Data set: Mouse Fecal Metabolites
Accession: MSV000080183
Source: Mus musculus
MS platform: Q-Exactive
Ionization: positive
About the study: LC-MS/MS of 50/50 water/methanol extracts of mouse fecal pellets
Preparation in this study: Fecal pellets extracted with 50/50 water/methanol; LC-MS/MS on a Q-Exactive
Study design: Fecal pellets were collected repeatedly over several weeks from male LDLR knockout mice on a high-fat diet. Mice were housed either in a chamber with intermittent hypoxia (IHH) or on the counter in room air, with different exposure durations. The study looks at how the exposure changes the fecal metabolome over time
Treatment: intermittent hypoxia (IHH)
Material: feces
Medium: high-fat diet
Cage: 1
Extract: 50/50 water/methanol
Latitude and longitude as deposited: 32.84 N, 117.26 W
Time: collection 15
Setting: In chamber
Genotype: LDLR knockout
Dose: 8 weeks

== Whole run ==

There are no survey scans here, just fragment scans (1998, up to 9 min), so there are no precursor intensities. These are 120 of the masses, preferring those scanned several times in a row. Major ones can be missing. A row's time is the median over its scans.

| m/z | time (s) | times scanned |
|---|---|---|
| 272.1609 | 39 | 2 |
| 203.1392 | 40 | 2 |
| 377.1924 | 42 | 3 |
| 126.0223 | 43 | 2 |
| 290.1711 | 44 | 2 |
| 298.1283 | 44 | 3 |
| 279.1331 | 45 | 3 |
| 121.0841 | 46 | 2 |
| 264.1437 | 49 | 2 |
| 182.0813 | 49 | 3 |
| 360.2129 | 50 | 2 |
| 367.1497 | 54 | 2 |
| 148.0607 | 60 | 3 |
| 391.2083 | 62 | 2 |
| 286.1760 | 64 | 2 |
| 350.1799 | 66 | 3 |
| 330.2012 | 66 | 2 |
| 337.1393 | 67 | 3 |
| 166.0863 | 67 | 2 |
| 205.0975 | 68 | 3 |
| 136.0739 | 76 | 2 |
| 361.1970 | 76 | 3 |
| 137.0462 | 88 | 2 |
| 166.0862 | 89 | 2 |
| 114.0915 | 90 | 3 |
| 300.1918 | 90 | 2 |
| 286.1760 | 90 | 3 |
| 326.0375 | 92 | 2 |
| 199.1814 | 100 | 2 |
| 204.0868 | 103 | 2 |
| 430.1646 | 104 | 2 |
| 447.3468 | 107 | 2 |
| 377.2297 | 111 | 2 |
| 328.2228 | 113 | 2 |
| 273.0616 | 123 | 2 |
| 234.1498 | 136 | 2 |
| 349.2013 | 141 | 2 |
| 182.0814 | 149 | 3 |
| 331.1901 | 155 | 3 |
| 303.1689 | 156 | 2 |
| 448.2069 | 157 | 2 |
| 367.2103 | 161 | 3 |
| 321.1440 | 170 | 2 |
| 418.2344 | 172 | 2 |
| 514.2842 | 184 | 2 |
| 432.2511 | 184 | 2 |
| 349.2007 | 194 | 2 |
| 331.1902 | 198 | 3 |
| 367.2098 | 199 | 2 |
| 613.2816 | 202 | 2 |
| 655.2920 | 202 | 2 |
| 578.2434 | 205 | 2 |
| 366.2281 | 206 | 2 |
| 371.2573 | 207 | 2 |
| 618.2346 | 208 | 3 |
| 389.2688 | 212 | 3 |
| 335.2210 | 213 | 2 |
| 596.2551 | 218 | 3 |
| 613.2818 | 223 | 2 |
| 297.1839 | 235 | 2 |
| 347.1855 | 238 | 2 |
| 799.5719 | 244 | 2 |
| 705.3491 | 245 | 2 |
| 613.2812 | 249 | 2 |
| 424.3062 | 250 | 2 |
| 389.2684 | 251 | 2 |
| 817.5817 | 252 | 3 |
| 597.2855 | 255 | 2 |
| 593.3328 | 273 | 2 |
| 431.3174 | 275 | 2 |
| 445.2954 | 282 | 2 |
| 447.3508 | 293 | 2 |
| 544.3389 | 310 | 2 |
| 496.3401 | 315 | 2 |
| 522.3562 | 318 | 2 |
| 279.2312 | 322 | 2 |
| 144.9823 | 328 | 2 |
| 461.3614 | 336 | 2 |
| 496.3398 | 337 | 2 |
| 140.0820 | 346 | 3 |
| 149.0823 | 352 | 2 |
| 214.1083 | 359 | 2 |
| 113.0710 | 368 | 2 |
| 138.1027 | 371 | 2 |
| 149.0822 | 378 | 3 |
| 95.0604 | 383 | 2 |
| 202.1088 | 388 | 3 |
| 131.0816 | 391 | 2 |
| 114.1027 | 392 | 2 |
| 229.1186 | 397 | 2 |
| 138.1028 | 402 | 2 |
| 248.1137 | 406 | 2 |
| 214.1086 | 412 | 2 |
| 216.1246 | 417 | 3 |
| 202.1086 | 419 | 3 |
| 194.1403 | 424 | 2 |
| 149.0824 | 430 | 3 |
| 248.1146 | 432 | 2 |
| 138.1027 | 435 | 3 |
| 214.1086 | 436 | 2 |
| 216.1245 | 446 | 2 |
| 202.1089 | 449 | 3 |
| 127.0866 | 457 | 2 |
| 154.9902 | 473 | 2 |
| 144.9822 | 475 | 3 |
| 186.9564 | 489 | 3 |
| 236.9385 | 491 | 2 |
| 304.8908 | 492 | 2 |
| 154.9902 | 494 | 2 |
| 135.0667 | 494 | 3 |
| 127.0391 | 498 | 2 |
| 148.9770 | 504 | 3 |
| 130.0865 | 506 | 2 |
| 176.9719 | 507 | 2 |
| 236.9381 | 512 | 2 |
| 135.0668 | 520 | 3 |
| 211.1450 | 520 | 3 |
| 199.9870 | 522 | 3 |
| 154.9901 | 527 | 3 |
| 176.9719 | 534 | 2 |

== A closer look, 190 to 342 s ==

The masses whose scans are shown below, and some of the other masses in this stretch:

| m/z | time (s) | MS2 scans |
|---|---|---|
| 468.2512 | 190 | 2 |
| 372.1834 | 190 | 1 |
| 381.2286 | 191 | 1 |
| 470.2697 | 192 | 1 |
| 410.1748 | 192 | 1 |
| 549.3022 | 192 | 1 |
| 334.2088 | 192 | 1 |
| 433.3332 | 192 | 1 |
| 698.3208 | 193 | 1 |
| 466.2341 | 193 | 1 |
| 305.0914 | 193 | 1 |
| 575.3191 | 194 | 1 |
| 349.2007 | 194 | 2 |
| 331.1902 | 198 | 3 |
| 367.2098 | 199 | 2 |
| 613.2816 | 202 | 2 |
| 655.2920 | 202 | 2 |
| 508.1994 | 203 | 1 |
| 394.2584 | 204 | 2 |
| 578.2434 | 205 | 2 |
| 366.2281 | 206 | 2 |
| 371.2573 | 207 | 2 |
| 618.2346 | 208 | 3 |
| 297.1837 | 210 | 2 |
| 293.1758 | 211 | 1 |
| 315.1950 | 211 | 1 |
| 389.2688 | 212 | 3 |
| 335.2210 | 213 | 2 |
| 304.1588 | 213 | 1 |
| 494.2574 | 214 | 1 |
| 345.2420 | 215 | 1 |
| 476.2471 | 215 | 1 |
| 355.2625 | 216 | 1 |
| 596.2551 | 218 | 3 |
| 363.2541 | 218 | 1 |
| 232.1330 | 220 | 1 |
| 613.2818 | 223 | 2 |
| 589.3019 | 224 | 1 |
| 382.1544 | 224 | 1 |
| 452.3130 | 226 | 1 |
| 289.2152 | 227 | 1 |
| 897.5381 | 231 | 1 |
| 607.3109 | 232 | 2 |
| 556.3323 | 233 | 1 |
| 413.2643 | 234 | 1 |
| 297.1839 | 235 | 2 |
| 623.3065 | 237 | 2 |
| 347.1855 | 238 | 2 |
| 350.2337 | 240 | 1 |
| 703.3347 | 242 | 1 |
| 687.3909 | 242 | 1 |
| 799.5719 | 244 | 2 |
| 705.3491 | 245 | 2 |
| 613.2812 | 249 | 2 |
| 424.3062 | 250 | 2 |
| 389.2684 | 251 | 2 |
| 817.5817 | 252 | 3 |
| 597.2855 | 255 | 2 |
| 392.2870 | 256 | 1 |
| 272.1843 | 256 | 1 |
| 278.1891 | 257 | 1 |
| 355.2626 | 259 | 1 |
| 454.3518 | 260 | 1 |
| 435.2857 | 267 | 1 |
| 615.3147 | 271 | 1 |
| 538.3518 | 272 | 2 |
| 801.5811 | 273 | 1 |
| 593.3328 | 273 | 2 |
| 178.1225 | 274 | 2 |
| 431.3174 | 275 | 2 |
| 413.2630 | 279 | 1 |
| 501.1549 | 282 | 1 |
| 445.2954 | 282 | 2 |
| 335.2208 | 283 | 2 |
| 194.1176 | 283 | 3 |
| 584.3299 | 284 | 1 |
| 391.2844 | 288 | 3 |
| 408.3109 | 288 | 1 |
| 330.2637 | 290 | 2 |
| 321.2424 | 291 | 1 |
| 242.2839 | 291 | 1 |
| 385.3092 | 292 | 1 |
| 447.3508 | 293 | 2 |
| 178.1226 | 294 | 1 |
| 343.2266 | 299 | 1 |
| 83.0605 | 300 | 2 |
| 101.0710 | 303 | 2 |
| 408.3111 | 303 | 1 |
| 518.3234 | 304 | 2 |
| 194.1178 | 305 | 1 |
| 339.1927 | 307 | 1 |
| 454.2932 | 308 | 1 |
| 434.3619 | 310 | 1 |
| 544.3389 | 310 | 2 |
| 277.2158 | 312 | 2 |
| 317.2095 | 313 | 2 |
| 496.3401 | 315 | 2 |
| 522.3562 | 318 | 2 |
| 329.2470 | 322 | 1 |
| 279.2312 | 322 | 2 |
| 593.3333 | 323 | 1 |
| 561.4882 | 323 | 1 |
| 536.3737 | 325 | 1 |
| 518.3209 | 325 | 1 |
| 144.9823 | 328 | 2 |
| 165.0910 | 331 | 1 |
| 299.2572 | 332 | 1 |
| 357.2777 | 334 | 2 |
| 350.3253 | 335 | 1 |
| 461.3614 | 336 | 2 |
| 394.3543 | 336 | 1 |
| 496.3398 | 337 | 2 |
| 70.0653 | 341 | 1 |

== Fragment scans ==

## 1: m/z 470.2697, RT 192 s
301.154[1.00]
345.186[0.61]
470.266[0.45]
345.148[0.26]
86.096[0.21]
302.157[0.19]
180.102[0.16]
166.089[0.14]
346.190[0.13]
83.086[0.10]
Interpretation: Fragments with one fitting formula: 86.096 C5H12N+, 83.086 C6H11+. No confident formula. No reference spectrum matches.

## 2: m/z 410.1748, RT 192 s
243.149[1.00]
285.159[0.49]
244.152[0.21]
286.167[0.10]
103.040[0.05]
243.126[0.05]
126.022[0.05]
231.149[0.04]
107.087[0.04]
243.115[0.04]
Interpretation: Ion formula probably C19H28N3O5S+.
Peak formulas, by exact mass:
103.040: C4H7O3+
126.022: C2H8NO3S+
243.149: C15H19N2O+
285.159: C17H21N2O2+

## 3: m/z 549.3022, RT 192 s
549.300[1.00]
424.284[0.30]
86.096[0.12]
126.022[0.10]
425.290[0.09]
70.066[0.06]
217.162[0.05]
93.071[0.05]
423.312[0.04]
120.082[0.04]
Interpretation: Fragments with one fitting formula: 93.071 C7H9+, 86.096 C5H12N+, 70.066 C4H8N+. Possible markers: 86.096 (leucine or isoleucine immonium), 70.066 (proline immonium). No confident formula. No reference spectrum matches.

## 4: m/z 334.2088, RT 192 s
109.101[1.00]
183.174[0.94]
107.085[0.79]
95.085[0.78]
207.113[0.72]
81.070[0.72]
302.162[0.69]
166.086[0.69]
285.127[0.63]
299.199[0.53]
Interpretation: The ion is C20H29O4+. The selected precursor is its M+1 isotope peak.

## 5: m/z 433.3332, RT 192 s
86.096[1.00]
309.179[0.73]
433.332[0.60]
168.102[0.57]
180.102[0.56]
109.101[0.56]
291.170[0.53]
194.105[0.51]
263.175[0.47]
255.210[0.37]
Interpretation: Fragments with one fitting formula: 109.101 C8H13+, 86.096 C5H12N+. Possible markers: 86.096 (leucine or isoleucine immonium). No confident formula. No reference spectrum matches.

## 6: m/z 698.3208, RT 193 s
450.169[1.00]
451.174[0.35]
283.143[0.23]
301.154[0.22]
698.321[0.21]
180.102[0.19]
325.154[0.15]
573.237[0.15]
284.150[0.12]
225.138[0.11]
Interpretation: C35H48N5O8S+; most likely C35H47N5O8S as [M+H]+. No structure assigned. Likely class: Tetrapyrroles and derivatives.
Peak formulas, by exact mass:
180.102: C10H14NO2+
573.237: C28H37N4O7S+
698.321: C35H48N5O8S+ precursor

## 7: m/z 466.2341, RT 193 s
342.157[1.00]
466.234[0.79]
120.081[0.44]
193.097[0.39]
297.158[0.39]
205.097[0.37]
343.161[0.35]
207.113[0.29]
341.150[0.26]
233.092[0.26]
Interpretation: Fragments with one fitting formula: 120.081 C8H10N+. Possible markers: 120.081 (phenylalanine immonium). No confident formula. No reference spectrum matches.

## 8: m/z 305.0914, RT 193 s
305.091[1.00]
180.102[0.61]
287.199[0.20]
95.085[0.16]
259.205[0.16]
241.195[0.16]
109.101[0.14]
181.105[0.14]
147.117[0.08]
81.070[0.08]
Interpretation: Fragments with one fitting formula: 109.101 C8H13+, 95.085 C7H11+, 81.070 C6H9+. No confident formula. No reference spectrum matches.

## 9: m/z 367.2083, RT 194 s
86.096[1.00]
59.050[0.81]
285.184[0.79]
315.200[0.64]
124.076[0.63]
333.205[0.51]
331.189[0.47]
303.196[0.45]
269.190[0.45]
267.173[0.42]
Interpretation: Precursor loses 2 H2O to 331.189. Fragments with one fitting formula: 86.096 C5H12N+, 59.050 C3H7O+. Possible markers: 86.096 (leucine or isoleucine immonium). No confident formula. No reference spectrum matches.

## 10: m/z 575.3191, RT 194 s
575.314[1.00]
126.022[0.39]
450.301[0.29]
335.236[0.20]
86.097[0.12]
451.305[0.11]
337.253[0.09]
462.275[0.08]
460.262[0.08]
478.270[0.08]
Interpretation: Fragments with one fitting formula: 86.097 C5H12N+. No confident formula. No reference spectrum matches.

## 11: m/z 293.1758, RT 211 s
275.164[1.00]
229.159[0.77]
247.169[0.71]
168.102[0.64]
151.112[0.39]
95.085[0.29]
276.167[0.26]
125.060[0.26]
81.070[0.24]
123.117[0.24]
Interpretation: The ion is C17H25O4+.
Peak formulas, by exact mass:
81.070: C6H9+
95.085: C7H11+
123.117: C9H15+
125.060: C7H9O2+
151.112: C10H15O+
229.159: C16H21O+
247.169: C16H23O2+
275.164: C17H23O3+

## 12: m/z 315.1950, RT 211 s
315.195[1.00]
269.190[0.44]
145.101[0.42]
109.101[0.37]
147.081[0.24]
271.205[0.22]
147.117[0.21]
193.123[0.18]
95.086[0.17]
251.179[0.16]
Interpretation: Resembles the [M+H-H2O]+ spectrum of 7-hydroxy-1,4a-dimethyl-9-oxo-7-propan-2-yl-2,3,4,4b,5,6,10,10a-octahydrophenanthrene-1-carboxylic acid (CC(C)C1(O)C=C2C(=O)CC3C(C)(C(=O)O)CCCC3(C)C2CC1, m/z 317.2111); the precursor differs by -H2. Ion formula C20H27O3+. The link is tentative.
Peak formulas, by exact mass:
95.086: C7H11+
109.101: C8H13+
145.101: C11H13+
147.081: C10H11O+
147.117: C11H15+
251.179: C19H23+
269.190: C19H25O+
271.205: C19H27O+
315.195: C20H27O3+ precursor

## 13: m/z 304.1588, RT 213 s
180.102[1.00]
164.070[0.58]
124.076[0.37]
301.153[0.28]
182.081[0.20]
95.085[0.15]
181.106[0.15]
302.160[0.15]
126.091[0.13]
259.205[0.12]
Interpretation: Fragments with one fitting formula: 95.085 C7H11+. Ranked ion formulas (unconfirmed): C14H26NO4S+, score 0.12. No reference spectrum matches.

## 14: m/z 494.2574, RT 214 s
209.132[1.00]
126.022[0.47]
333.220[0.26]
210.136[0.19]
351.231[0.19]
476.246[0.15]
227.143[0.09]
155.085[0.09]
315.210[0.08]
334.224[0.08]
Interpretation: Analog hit: a known compound | CC(CCC(=O)NCCS(=O)(=O)O)C1CCC2C3C=CC4CC(=O)CCC4(C)C3CC(O)C12C | [M+H]+ | delta -2.0157 | -H2. That gives C26H39NO6S ([M+H]+). The link is tentative.
Peak formulas, by exact mass:
126.022: C2H8NO3S+
155.085: C12H11+
209.132: C16H17+
227.143: C16H19O+
315.210: C24H27+
333.220: C24H29O+
351.231: C24H31O2+
476.246: C26H38NO5S+

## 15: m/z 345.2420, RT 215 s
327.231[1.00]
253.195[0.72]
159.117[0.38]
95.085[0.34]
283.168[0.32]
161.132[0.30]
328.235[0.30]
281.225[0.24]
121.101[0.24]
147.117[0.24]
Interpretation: The ion is C22H33O3+.
Peak formulas, by exact mass:
95.085: C7H11+
121.101: C9H13+
147.117: C11H15+
159.117: C12H15+
161.132: C12H17+
253.195: C19H25+
281.225: C21H29+
283.168: C19H23O2+
327.231: C22H31O2+

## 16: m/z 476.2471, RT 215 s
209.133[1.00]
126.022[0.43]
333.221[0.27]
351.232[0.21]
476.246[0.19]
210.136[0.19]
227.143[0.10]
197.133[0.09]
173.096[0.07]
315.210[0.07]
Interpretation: Comes out with scan 14, and together they fit one molecule, C26H39NO6S, as [M+H]+ there and [M+H-H2O]+ here. So this ion is probably C26H38NO5S+.
Peak formulas, by exact mass:
126.022: C2H8NO3S+
173.096: C12H13O+
197.133: C15H17+
209.133: C16H17+
227.143: C16H19O+
315.210: C24H27+
333.221: C24H29O+
351.232: C24H31O2+
476.246: C26H38NO5S+ precursor

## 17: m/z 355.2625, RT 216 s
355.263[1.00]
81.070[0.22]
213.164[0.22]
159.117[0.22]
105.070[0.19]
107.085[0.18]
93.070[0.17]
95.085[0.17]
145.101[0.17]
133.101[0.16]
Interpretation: The ion is C24H35O2+.
Peak formulas, by exact mass:
81.070: C6H9+
93.070: C7H9+
95.085: C7H11+
105.070: C8H9+
107.085: C8H11+
133.101: C10H13+
145.101: C11H13+
159.117: C12H15+
213.164: C16H21+
355.263: C24H35O2+ precursor

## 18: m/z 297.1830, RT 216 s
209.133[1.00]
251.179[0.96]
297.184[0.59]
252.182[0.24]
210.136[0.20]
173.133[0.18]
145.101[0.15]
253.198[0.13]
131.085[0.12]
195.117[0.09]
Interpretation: C20H25O2+; most likely C20H24O2 as [M+H]+. No structure assigned.
Ranked candidates for C20H24O2 [M+H]+:
CC(C)c1ccc2c(c1)CCC1C3=C(CCC21C)C(=O)OC3 0.44
other 0.56
Peak formulas, by exact mass:
131.085: C10H11+
145.101: C11H13+
173.133: C13H17+
195.117: C15H15+
209.133: C16H17+
251.179: C19H23+
297.184: C20H25O2+ precursor

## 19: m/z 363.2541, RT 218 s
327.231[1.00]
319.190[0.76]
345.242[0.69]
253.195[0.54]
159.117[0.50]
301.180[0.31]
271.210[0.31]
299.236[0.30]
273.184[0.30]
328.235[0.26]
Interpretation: The ion is C22H35O4+.
Peak formulas, by exact mass:
159.117: C12H15+
253.195: C19H25+
273.184: C18H25O2+
299.236: C21H31O+
301.180: C19H25O3+
319.190: C19H27O4+
327.231: C22H31O2+
345.242: C22H33O3+

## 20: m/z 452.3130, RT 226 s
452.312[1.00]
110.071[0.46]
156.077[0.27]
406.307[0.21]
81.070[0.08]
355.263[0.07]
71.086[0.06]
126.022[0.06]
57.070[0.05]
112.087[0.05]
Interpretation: C24H42N3O5+; most likely C24H41N3O5 as [M+H]+. No structure assigned. Likely class: Carboxylic acids and derivatives. This scan alone may not settle the call.
Ranked candidates for C24H41N3O5 [M+H]+:
O=C(O)CCCCCCCCCCCCCCCCC(=O)NC(Cc1cnc[nH]1)C(=O)O (in silico) 0.10
O=C(CCCCCCCC1OC1CCCCCCCCO)NC(Cc1cnc[nH]1)C(=O)O (in silico) 0.03
other 0.87
Peak formulas, by exact mass:
57.070: C4H9+
71.086: C5H11+
81.070: C6H9+
110.071: C5H8N3+
112.087: C5H10N3+
156.077: C6H10N3O2+
355.263: C22H33N3O+•
406.307: C23H40N3O3+
452.312: C24H42N3O5+ precursor

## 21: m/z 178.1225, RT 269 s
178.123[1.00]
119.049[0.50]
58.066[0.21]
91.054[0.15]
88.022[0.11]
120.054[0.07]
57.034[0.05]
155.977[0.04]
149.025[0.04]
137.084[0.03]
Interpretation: The ion is C11H16NO+.
Ranked candidates for C11H16NO [M]+:
(3-formylphenyl)methyl-trimethylazanium, C[N+](C)(C)Cc1cccc(C=O)c1 0.27
(2-formylphenyl)methyl-trimethylazanium, C[N+](C)(C)Cc1ccccc1C=O 0.27
trimethyl(phenacyl)azanium, C[N+](C)(C)CC(=O)c1ccccc1 0.16
(4-formylphenyl)methyl-trimethylazanium, C[N+](C)(C)Cc1ccc(C=O)cc1 0.04
other 0.26
Peak formulas, by exact mass:
57.034: C3H5O+
58.066: C3H8N+
91.054: C7H7+
119.049: C8H7O+
178.123: C11H16NO+ precursor

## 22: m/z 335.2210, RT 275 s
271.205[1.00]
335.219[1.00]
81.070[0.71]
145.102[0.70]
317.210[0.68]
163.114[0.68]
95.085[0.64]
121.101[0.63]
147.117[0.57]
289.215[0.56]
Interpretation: Level 3: C20H30O4 | [M+H]+ | C=CC1(C)CC(O)C2(CCC3C(C)(C(=O)O)CCCC3(C)C2=O)C1 or isomer.
Peak formulas, by exact mass:
121.101: C9H13+
145.102: C11H13+
147.117: C11H15+
271.205: C19H27O+
289.215: C19H29O2+
317.210: C20H29O3+
335.219: C20H31O4+ precursor

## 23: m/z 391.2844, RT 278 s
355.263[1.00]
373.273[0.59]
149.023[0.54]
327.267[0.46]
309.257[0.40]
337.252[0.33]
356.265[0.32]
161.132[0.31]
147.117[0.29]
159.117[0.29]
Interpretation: Level 2: 12-Ketolithocholic acid | C24H38O4 | [M+H]+ | CC(CCC(=O)O)C1CCC2C3CCC4CC(O)CCC4(C)C3CC(=O)C12C Stereochemistry is not determined.
Peak formulas, by exact mass:
147.117: C11H15+
159.117: C12H15+
161.132: C12H17+
309.257: C23H33+
327.267: C23H35O+
337.252: C24H33O+
355.263: C24H35O2+
373.273: C24H37O3+

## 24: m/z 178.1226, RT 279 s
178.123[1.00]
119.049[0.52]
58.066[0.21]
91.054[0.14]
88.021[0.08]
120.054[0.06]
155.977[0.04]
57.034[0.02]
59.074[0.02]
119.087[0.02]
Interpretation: The ion is C11H16NO+.
Ranked candidates for C11H16NO [M]+:
(3-formylphenyl)methyl-trimethylazanium, C[N+](C)(C)Cc1cccc(C=O)c1 0.28
(2-formylphenyl)methyl-trimethylazanium, C[N+](C)(C)Cc1ccccc1C=O 0.27
trimethyl(phenacyl)azanium, C[N+](C)(C)CC(=O)c1ccccc1 0.16
(4-formylphenyl)methyl-trimethylazanium, C[N+](C)(C)Cc1ccc(C=O)cc1 0.04
other 0.25
Peak formulas, by exact mass:
58.066: C3H8N+
91.054: C7H7+
119.049: C8H7O+
178.123: C11H16NO+ precursor

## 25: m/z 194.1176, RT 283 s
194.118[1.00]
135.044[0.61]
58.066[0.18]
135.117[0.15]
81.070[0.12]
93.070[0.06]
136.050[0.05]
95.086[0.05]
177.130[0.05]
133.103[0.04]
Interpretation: The ion is C11H16NO2+.
Peak formulas, by exact mass:
58.066: C3H8N+
81.070: C6H9+
93.070: C7H9+
95.086: C7H11+
135.044: C8H7O2+
135.117: C10H15+
194.118: C11H16NO2+ precursor

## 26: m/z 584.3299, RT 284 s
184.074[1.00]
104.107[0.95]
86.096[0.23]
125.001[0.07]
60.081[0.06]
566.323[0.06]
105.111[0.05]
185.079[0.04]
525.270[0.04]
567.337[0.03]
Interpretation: Tentatively the lipid LPC 22:6;O (C30H50NO8P, [M+H]+).
Peak formulas, by exact mass:
60.081: C3H10N+
86.096: C5H12N+
104.107: C5H14NO+
184.074: C5H15NO4P+
566.323: C30H49NO7P+

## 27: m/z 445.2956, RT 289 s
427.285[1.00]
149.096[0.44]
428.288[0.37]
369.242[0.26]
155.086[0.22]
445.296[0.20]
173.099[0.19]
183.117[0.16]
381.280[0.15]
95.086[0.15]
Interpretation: The ion is C27H41O5+.
Peak formulas, by exact mass:
95.086: C7H11+
149.096: C10H13O+
155.086: C12H11+
183.117: C14H15+
369.242: C24H33O3+
381.280: C26H37O2+
427.285: C27H39O4+
445.296: C27H41O5+ precursor

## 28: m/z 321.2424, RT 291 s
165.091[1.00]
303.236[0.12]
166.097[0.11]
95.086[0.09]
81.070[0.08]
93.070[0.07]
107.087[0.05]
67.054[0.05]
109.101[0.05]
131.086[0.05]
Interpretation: The ion is C20H33O3+.
Peak formulas, by exact mass:
67.054: C5H7+
81.070: C6H9+
93.070: C7H9+
95.086: C7H11+
107.087: C8H11+
109.101: C8H13+
131.086: C10H11+
165.091: C10H13O2+

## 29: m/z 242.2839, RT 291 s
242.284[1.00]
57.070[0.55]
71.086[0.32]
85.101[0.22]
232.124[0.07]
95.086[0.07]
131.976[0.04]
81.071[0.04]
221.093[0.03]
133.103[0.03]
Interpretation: The ion is C16H36N+. Likely class: Organonitrogen compounds.
Peak formulas, by exact mass:
57.070: C4H9+
71.086: C5H11+
85.101: C6H13+
242.284: C16H36N+ precursor

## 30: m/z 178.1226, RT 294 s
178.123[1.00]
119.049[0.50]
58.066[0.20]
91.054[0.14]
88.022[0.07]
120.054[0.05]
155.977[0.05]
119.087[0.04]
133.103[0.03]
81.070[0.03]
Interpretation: The ion is C11H16NO+.
Ranked candidates for C11H16NO [M]+:
(3-formylphenyl)methyl-trimethylazanium, C[N+](C)(C)Cc1cccc(C=O)c1 0.28
(2-formylphenyl)methyl-trimethylazanium, C[N+](C)(C)Cc1ccccc1C=O 0.27
trimethyl(phenacyl)azanium, C[N+](C)(C)CC(=O)c1ccccc1 0.16
(4-formylphenyl)methyl-trimethylazanium, C[N+](C)(C)Cc1ccc(C=O)cc1 0.04
other 0.25
Peak formulas, by exact mass:
58.066: C3H8N+
81.070: C6H9+
91.054: C7H7+
119.049: C8H7O+
178.123: C11H16NO+ precursor

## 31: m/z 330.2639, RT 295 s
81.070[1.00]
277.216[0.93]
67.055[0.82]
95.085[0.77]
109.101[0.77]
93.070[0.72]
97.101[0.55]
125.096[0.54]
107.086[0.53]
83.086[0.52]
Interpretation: The ion is C18H36NO4+.
Peak formulas, by exact mass:
67.055: C5H7+
81.070: C6H9+
83.086: C6H11+
93.070: C7H9+
95.085: C7H11+
97.101: C7H13+
107.086: C8H11+
109.101: C8H13+
125.096: C8H13O+
277.216: C18H29O2+

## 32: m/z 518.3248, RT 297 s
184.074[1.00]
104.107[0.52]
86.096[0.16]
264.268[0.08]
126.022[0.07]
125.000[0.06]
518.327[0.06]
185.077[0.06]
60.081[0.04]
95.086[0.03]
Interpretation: [M+H]+ of LPC 18:3, C26H48NO7P (rule-based lipid annotation).
Peak formulas, by exact mass:
86.096: C5H12N+
104.107: C5H14NO+
125.000: C2H6O4P+
184.074: C5H15NO4P+
264.268: C18H34N+
518.327: C26H49NO7P+ precursor

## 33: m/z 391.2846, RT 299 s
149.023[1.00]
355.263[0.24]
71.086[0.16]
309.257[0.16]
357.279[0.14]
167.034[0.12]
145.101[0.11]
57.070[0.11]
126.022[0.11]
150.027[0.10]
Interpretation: The ion is C24H39O4+.
Peak formulas, by exact mass:
57.070: C4H9+
71.086: C5H11+
145.101: C11H13+
149.023: C8H5O3+
167.034: C8H7O4+
309.257: C23H33+
355.263: C24H35O2+

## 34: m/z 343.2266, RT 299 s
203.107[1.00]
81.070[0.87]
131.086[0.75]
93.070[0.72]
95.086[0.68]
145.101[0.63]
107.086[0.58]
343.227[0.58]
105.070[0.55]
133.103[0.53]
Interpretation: The ion is C22H31O3+.
Ranked candidates for C22H32O4 [M+H-H2O]+:
Iloprost, CC#CCC(C)C(O)C=CC1C(O)CC2CC(=CCCCC(=O)O)CC21 0.17
other 0.83
Peak formulas, by exact mass:
81.070: C6H9+
93.070: C7H9+
95.086: C7H11+
105.070: C8H9+
107.086: C8H11+
131.086: C10H11+
145.101: C11H13+
203.107: C13H15O2+
343.227: C22H31O3+ precursor

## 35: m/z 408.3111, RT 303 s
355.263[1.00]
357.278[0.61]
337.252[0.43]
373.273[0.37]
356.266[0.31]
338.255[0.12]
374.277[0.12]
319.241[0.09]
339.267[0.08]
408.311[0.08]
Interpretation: The ion is C24H42NO4+. Likely class: Steroids and steroid derivatives.
Peak formulas, by exact mass:
319.241: C24H31+
337.252: C24H33O+
355.263: C24H35O2+
373.273: C24H37O3+
408.311: C24H42NO4+ precursor

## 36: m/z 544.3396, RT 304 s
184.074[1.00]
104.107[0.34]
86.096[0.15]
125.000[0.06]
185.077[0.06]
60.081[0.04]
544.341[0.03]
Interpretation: Fragments are those of a lysophosphatidylcholine. Mass fits LPC 20:4, C28H50NO7P, as [M+H]+. Double-bond position and branching are not determined.
Peak formulas, by exact mass:
60.081: C3H10N+
86.096: C5H12N+
104.107: C5H14NO+
125.000: C2H6O4P+
184.074: C5H15NO4P+
544.341: C28H51NO7P+ precursor

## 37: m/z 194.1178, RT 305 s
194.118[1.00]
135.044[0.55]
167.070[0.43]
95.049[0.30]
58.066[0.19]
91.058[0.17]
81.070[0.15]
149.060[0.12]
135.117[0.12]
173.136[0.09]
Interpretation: C11H16NO2+; most likely C11H15NO2 as [M+H]+. No structure assigned.
Peak formulas, by exact mass:
58.066: C3H8N+
81.070: C6H9+
95.049: C6H7O+
135.044: C8H7O2+
135.117: C10H15+
149.060: C9H9O2+
194.118: C11H16NO2+ precursor

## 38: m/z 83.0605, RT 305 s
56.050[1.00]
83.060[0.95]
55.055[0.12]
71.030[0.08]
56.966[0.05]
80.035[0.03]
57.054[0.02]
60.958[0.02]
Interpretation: C4H7N2+; most likely C4H6N2 as [M+H]+. No structure assigned.
Ranked candidates for C4H6N2 [M+H]+:
Fomepizole, Cc1cn[nH]c1 0.48
4-methylimidazole, Cc1cnc[nH]1 0.06
other 0.46
Peak formulas, by exact mass:
56.050: C3H6N+
83.060: C4H7N2+ precursor

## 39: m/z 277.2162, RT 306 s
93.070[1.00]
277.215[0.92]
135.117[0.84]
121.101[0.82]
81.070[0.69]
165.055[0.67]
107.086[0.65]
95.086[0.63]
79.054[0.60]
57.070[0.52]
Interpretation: The ion is C18H29O2+.
Peak formulas, by exact mass:
57.070: C4H9+
79.054: C6H7+
81.070: C6H9+
93.070: C7H9+
95.086: C7H11+
107.086: C8H11+
121.101: C9H13+
135.117: C10H15+
277.215: C18H29O2+ precursor

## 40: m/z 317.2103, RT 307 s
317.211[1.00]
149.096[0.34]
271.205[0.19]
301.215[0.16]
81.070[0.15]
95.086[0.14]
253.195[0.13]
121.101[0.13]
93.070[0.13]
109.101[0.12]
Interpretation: The ion is C20H29O3+.
Ranked candidates for C20H28O3 [M+H]+:
C=CC1(C)CC2CCC3C(C)(C(=O)O)CCCC3(C)C2=CC1=O 0.39
C=C1CCC2C(C)(C(=O)O)CCCC2(C)C1CCc1ccoc1 0.05
C=C1C(=O)C23CCC1CC2C1(C)CCCC(C)(C(=O)O)C1CC3 0.03
C=C1C(=O)C23CCC4C(C)(C(=O)O)CCCC4(C)C2CCC1C3 0.03
other 0.50
Peak formulas, by exact mass:
81.070: C6H9+
93.070: C7H9+
95.086: C7H11+
109.101: C8H13+
121.101: C9H13+
149.096: C10H13O+
253.195: C19H25+
271.205: C19H27O+
317.211: C20H29O3+ precursor

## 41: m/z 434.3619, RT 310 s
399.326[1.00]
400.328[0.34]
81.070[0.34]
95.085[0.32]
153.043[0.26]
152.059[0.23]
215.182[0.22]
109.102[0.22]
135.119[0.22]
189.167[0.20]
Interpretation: The ion is C27H48NO3+. This scan alone may not settle the call.

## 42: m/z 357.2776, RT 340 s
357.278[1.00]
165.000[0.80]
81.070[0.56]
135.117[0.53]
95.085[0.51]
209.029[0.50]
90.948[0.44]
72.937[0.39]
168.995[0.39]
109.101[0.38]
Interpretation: Ion formula probably C24H37O2+. Much of the strong signal is not assigned to this ion.

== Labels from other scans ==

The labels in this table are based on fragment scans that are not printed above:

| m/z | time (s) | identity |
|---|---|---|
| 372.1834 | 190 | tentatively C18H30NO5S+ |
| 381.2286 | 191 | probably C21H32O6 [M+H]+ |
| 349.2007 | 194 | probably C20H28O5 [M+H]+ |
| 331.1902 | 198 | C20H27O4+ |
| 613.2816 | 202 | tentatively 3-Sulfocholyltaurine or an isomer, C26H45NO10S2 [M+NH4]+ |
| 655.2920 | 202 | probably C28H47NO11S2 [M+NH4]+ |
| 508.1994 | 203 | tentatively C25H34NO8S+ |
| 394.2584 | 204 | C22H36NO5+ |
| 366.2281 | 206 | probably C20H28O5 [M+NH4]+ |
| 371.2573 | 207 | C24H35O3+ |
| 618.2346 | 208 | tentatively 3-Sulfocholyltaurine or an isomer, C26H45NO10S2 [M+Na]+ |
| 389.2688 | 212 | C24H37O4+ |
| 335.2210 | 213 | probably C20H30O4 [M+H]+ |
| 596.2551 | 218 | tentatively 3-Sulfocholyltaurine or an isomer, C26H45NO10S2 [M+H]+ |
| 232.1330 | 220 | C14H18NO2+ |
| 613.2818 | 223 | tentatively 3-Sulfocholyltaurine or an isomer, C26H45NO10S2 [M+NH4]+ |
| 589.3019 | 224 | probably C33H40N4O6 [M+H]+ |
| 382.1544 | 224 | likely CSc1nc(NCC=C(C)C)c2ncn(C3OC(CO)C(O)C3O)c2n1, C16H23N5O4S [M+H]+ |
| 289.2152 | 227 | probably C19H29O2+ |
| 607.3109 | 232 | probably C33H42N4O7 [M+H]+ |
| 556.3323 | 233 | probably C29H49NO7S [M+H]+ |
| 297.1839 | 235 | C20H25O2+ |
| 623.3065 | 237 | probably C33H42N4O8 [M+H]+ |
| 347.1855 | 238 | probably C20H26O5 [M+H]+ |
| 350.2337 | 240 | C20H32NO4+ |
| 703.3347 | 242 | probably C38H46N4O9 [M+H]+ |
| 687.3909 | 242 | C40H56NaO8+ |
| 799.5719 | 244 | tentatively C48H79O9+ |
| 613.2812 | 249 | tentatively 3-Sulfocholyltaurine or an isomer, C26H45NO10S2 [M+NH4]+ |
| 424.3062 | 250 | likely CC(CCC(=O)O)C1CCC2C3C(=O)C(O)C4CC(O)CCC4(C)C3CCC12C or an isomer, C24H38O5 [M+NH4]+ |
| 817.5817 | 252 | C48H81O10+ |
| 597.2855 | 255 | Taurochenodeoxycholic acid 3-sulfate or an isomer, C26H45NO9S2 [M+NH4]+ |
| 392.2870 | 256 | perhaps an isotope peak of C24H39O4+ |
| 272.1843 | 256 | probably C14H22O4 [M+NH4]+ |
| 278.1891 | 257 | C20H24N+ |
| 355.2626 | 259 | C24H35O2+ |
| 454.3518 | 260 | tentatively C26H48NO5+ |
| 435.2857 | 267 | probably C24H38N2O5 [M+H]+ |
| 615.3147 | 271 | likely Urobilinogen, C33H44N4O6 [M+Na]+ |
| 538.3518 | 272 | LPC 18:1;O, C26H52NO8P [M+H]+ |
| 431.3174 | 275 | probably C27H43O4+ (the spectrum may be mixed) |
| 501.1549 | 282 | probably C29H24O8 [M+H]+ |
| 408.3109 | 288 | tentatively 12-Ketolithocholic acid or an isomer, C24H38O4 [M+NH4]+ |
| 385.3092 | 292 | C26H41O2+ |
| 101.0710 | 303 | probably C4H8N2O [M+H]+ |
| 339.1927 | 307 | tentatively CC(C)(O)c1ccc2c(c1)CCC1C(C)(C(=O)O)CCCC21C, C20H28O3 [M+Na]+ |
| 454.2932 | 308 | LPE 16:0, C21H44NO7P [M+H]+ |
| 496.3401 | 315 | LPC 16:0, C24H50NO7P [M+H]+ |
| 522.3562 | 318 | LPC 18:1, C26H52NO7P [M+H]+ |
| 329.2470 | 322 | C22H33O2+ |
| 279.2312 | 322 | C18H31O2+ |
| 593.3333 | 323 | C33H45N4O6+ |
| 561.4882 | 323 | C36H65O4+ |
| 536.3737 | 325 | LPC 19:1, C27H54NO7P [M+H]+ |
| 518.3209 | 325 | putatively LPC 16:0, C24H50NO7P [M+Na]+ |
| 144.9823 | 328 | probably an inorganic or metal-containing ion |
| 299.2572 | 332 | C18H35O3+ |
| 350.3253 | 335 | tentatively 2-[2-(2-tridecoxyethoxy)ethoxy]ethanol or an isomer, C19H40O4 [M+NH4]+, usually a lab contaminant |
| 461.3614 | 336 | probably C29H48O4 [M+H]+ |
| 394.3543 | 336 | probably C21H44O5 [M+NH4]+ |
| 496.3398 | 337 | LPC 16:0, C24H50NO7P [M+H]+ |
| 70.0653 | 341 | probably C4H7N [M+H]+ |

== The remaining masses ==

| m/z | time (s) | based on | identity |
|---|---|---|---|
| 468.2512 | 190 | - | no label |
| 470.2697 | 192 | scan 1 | no label |
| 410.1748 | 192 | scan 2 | tentatively C19H28N3O5S+ |
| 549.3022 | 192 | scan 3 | no label |
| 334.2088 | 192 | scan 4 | perhaps an isotope peak of C20H29O4+ |
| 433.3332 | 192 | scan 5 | no label |
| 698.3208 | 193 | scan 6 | probably C35H47N5O8S [M+H]+ |
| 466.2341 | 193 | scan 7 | no label |
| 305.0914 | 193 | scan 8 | no label |
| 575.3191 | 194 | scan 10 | no label |
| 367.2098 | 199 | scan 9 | no label |
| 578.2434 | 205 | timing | probably [M+H-H2O]+ of the molecule that gives 613.2816 (tentatively 3-Sulfocholyltaurine or an isomer) |
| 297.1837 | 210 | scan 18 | probably C20H24O2 [M+H]+ |
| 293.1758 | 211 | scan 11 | C17H25O4+ |
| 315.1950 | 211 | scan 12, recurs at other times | C20H27O3+ (perhaps background, or a peak's tail) |
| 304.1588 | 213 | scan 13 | no label |
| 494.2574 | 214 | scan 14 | probably C26H39NO6S [M+H]+ |
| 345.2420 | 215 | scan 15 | C22H33O3+ |
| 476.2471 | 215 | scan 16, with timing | probably [M+H-H2O]+ of the molecule that gives 494.2574 (C26H39NO6S) |
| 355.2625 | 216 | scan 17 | C24H35O2+ |
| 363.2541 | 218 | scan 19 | C22H35O4+ |
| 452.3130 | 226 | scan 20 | probably C24H41N3O5 [M+H]+ |
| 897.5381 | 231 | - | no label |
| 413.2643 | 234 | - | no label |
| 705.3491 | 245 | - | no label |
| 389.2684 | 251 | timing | probably [M+H-H2O]+ of the molecule that gives 424.3062 (C24H38O5) |
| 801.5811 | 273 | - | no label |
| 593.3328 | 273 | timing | probably [M+H]+ of the molecule that gives 615.3147 (likely Urobilinogen) |
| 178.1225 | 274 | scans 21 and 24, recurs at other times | C11H16NO+ (perhaps background, or a peak's tail) |
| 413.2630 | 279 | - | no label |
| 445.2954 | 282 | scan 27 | C27H41O5+ |
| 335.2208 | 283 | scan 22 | tentatively C=CC1(C)CC(O)C2(CCC3C(C)(C(=O)O)CCCC3(C)C2=O)C1 or an isomer, C20H30O4 [M+H]+ |
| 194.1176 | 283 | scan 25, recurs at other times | C11H16NO2+ (perhaps background, or a peak's tail) |
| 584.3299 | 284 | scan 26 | tentatively LPC 22:6;O, C30H50NO8P [M+H]+ |
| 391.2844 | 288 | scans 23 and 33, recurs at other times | putatively 12-Ketolithocholic acid, C24H38O4 [M+H]+ (perhaps background, or a peak's tail) |
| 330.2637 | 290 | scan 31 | C18H36NO4+ |
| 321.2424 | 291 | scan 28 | C20H33O3+ |
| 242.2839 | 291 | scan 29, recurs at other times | C16H36N+ (perhaps background, or a peak's tail) |
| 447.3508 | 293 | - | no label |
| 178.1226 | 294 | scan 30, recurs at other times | C11H16NO+ (perhaps background, or a peak's tail) |
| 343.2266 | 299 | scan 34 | C22H31O3+ |
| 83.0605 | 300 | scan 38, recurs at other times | probably C4H6N2 [M+H]+ (perhaps background, or a peak's tail) |
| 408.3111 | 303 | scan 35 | C24H42NO4+ |
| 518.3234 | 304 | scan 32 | LPC 18:3, C26H48NO7P [M+H]+ |
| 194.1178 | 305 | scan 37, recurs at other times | probably C11H15NO2 [M+H]+ (perhaps background, or a peak's tail) |
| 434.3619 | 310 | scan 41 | probably C27H48NO3+ |
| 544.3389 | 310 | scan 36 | LPC 20:4, C28H50NO7P [M+H]+ |
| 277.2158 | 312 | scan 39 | C18H29O2+ |
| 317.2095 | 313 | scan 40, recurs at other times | C20H29O3+ (perhaps background, or a peak's tail) |
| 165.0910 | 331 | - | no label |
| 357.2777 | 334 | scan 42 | tentatively C24H37O2+ (the spectrum may be mixed) |

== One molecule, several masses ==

- At 202 s, 2 masses probably come from one molecule, tentatively 3-Sulfocholyltaurine or an isomer (C26H45NO10S2): 613.2816 [M+NH4]+ and 578.2434 [M+H-H2O]+.
- At 214 s, 2 masses probably come from one molecule, C26H39NO6S: 494.2574 [M+H]+ and 476.2471 [M+H-H2O]+.
- At 250 s, 2 masses probably come from one molecule, likely CC(CCC(=O)O)C1CCC2C3C(=O)C(O)C4CC(O)CCC4(C)C3CCC12C or an isomer (C24H38O5): 424.3062 [M+NH4]+ and 389.2684 [M+H-H2O]+.
- At 271 s, 2 masses probably come from one molecule, likely Urobilinogen (C33H44N4O6): 615.3147 [M+Na]+ and 593.3328 [M+H]+.